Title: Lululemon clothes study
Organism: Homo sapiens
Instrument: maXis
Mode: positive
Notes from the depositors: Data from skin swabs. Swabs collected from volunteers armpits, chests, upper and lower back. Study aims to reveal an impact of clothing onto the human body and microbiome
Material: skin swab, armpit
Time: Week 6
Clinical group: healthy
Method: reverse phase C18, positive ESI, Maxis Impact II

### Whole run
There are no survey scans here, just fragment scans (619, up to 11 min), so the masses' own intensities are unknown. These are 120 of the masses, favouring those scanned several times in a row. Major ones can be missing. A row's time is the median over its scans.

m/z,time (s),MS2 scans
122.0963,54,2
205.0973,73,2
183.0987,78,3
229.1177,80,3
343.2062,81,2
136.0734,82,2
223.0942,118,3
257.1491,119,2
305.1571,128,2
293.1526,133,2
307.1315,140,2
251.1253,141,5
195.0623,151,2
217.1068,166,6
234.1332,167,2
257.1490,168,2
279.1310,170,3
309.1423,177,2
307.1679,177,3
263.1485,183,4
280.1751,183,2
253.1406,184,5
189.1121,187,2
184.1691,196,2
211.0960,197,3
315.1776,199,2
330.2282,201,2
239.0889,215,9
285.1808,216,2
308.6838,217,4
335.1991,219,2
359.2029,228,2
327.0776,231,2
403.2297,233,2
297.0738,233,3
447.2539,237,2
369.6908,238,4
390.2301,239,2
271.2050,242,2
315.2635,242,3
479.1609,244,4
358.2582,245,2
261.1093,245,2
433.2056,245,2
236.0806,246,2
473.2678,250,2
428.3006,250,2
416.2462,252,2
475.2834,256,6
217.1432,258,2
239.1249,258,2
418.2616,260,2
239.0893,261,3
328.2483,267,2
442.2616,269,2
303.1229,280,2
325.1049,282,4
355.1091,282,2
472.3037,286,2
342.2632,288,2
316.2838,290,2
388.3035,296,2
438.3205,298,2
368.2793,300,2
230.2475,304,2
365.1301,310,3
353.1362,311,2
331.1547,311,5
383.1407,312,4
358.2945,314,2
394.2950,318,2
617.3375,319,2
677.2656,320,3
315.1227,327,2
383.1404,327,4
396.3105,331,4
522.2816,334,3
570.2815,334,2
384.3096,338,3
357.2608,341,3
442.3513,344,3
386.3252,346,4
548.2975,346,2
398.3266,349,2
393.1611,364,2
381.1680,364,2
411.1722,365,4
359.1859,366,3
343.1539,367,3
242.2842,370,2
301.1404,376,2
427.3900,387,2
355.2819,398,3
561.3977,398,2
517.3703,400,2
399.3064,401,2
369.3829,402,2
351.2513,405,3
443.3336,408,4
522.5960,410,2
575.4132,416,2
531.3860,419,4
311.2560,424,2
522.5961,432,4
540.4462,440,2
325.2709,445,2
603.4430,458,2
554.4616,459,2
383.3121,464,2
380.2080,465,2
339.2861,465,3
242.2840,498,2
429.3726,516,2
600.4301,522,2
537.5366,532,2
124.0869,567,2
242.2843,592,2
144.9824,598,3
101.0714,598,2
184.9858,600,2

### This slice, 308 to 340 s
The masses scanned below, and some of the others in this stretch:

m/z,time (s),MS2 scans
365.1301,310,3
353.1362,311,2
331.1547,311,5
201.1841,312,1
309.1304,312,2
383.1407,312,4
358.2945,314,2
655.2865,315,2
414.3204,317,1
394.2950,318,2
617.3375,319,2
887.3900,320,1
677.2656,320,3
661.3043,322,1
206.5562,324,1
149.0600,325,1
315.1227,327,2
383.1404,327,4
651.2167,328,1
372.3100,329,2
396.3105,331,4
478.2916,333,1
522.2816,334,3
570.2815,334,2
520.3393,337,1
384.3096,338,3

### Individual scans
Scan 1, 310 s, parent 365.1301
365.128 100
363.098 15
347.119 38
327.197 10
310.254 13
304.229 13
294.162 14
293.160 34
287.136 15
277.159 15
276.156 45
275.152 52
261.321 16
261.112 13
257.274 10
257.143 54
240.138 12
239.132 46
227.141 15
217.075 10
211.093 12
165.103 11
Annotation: Tentative formulas, best first: C15H27O6P2+, score 0.11. Mass differences fit H2O to 347.119.

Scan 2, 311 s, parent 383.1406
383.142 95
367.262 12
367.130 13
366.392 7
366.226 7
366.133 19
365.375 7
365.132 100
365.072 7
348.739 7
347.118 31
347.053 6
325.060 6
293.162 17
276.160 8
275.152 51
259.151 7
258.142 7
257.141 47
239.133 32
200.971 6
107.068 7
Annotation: Precursor ion composition C19H22F3N2OS+; no structure assigned.

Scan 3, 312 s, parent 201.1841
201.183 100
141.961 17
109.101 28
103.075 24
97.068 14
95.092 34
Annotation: Ion C12H25O2+, likely [M+H]+ of C12H24O2; structure open.

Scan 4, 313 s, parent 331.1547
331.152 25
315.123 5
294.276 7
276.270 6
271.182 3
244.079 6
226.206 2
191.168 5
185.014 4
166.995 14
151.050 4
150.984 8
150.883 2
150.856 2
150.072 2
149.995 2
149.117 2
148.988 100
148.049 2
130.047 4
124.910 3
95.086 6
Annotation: [M+Na]+ of C14H28O5S; a weak lead is 2-dodecanoyloxyethanesulfonic acid, CCCCCCCCCCCC(=O)OCCS(=O)(=O)O or something close to it. Estimated probability 0.66.

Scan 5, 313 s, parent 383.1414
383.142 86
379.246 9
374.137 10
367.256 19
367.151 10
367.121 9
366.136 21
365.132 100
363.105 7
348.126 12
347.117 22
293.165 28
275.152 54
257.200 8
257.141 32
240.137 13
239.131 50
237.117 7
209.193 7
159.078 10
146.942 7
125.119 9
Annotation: Tentative formulas, best first: C21H23N2O3S+, score 0.42. Mass differences fit H2O to 365.132.

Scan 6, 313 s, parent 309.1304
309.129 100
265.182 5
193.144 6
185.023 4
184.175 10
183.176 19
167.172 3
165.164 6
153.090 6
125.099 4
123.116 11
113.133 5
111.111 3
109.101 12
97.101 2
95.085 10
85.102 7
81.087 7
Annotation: Best ion formula, uncertain: C14H22NaO6+. This ion alone may not settle the call.

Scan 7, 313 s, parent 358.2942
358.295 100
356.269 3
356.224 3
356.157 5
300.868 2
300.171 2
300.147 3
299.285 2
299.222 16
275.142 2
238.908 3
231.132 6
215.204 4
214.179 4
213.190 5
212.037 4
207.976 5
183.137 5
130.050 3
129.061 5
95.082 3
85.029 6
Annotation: Best ion formula, uncertain: C20H40NO4+. A better scan would help confirm this.

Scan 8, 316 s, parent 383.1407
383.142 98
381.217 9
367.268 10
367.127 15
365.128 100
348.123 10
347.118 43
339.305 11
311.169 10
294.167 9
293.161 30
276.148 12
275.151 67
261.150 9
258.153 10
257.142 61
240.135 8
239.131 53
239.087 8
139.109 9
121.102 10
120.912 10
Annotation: Mass differences fit H2O to 365.128, 2 H2O to 347.118. By mass alone: 121.102 C9H13+.

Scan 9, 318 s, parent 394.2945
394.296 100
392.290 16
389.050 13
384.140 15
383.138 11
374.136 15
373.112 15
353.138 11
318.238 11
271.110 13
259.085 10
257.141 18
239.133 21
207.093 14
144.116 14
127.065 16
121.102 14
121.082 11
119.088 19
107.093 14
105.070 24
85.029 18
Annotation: Best ion formula, uncertain: C21H41NNaO4+. This ion alone may not settle the call.

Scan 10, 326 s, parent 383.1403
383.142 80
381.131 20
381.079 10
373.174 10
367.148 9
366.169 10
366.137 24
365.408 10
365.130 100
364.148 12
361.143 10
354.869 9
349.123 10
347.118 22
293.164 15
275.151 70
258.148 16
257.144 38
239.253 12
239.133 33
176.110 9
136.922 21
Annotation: Tentative formulas, best first: C21H23N2O3S+, score 0.23. Mass differences fit H2O to 365.130, 2 H2O to 347.118.

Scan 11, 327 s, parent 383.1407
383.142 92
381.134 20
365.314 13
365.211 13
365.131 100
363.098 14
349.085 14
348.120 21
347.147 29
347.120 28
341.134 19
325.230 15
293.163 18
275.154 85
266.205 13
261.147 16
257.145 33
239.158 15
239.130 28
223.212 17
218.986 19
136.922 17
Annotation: Mass differences fit H2O to 365.131, 2 H2O to 347.120, C2H2O to 341.134.

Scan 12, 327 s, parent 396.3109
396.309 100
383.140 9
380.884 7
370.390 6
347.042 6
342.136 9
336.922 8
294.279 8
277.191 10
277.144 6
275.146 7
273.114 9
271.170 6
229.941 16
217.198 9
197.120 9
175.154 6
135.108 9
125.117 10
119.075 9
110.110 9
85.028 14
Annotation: Best ion formula, uncertain: C23H42NO4+. A better scan would help confirm this.

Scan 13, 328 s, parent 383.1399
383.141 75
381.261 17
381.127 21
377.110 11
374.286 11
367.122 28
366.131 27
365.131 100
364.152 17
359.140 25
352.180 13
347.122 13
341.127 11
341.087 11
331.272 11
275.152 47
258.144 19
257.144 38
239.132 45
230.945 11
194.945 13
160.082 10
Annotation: Tentative formulas, best first: C15H29O7P2+, score 0.66. If right, neutral C15H28O7P2, [M+H]+. Mass differences fit H2O to 365.131, 2 H2O to 347.122, C2H2O to 341.127.

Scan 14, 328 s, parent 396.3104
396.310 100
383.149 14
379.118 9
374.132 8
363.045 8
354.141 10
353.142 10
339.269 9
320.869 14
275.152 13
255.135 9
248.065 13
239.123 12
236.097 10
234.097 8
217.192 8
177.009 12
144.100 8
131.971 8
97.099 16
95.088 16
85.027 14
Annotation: Best ion formula, uncertain: C23H42NO4+. A better scan would help confirm this. Some main peaks are unassigned, so the spectrum may be mixed.

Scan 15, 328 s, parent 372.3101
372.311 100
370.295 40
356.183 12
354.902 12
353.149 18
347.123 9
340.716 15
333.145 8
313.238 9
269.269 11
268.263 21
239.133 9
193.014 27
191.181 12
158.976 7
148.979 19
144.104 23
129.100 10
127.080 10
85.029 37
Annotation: Best ion formula, uncertain: C21H42NO4+. A better scan would help confirm this.

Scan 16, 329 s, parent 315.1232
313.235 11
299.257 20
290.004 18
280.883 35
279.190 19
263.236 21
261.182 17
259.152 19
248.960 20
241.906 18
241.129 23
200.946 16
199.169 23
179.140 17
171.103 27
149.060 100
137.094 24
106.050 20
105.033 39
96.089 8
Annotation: [M+H]+ of C18H18O5, probably Diethylene glycol dibenzoate, O=C(OCCOCCOC(=O)c1ccccc1)c1ccccc1. Some main peaks are unassigned, so the spectrum may be mixed.

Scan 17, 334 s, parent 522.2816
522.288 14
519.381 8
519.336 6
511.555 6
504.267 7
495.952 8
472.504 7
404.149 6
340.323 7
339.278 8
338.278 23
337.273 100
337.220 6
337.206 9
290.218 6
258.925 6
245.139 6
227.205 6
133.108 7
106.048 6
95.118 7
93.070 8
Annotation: Best ion formula, uncertain: C24H45NO9P+. Estimated probability 0.75.

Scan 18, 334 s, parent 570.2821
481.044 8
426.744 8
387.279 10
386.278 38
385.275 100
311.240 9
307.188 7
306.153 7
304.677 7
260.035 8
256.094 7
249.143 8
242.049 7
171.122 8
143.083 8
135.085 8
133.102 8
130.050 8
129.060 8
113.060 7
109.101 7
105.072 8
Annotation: Best ion formula, uncertain: C28H45NO9P+. Estimated probability 0.58.

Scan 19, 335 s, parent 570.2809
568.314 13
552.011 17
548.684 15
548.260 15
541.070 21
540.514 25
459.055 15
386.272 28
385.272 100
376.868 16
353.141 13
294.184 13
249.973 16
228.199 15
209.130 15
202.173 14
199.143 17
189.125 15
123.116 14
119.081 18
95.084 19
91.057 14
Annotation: Ion formula C28H45NO9P+; adduct and structure open. A better scan would help confirm this.

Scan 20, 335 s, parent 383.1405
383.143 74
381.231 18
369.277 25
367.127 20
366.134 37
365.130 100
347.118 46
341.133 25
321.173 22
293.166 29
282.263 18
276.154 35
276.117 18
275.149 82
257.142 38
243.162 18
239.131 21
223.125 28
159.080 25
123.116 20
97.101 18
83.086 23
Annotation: Tentative formulas, best first: C19H22F3N2OS+, score 0.76; C21H23N2O3S+, score 0.21. If right, neutral C19H21F3N2OS, [M+H]+. Mass differences fit H2O to 365.130, C2H2O to 341.133. By mass alone: 97.101 C7H13+, 83.086 C6H11+.

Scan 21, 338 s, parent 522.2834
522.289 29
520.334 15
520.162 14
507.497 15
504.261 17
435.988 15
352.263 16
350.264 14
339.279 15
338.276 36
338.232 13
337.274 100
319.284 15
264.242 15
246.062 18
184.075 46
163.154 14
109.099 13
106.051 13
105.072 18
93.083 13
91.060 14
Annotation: Likely the lipid LPS 18:2 (C24H44NO9P, [M+H]+). A better scan would help confirm this. Estimated probability 0.70.

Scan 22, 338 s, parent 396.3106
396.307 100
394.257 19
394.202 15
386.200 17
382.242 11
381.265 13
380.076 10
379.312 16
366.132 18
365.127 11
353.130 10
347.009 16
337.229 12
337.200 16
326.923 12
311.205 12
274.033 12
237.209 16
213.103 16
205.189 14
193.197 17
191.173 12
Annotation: Best ion formula, uncertain: C23H42NO4+. A better scan would help confirm this. Some main peaks are unassigned, so the spectrum may be mixed.

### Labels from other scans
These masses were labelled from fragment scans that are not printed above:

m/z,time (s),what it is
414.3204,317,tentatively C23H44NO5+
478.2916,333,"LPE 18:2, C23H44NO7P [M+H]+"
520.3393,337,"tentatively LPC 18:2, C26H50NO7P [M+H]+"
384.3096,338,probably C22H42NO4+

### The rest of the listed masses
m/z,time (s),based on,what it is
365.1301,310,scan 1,unlabelled
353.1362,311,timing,"probably [M+2Na-H]+ of the molecule that gives 331.1547 (tentatively 2-dodecanoyloxyethanesulfonic acid or an isomer), usually a lab contaminant"
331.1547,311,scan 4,"tentatively 2-dodecanoyloxyethanesulfonic acid or an isomer, C14H28O5S [M+Na]+, usually a lab contaminant"
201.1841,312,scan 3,probably C12H24O2 [M+H]+
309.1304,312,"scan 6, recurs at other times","tentatively C14H22NaO6+ (perhaps background, or a peak's tail)"
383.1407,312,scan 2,C19H22F3N2OS+
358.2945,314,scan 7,tentatively C20H40NO4+
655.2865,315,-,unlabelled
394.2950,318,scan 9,tentatively C21H41NNaO4+
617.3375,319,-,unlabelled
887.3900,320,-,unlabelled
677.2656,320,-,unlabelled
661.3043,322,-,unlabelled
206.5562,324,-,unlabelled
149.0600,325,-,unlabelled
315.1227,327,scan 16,"likely Diethylene glycol dibenzoate, C18H18O5 [M+H]+ (the spectrum may be mixed), usually a lab contaminant"
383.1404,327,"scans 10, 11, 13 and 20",unlabelled
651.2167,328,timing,"probably [2M+Na]+ of the molecule that gives 315.1227 (likely Diethylene glycol dibenzoate), usually a lab contaminant"
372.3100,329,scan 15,tentatively C21H42NO4+
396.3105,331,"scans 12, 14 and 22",tentatively C23H42NO4+
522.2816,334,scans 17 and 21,"likely LPS 18:2, C24H44NO9P [M+H]+"
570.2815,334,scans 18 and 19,tentatively C28H45NO9P+

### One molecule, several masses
- At 311 s, 2 masses probably come from one molecule, tentatively 2-dodecanoyloxyethanesulfonic acid or an isomer (C14H28O5S), usually a lab contaminant: 331.1547 [M+Na]+ and 353.1362 [M+2Na-H]+.
- At 327 s, 2 masses probably come from one molecule, likely Diethylene glycol dibenzoate (C18H18O5), usually a lab contaminant: 315.1227 [M+H]+ and 651.2167 [2M+Na]+.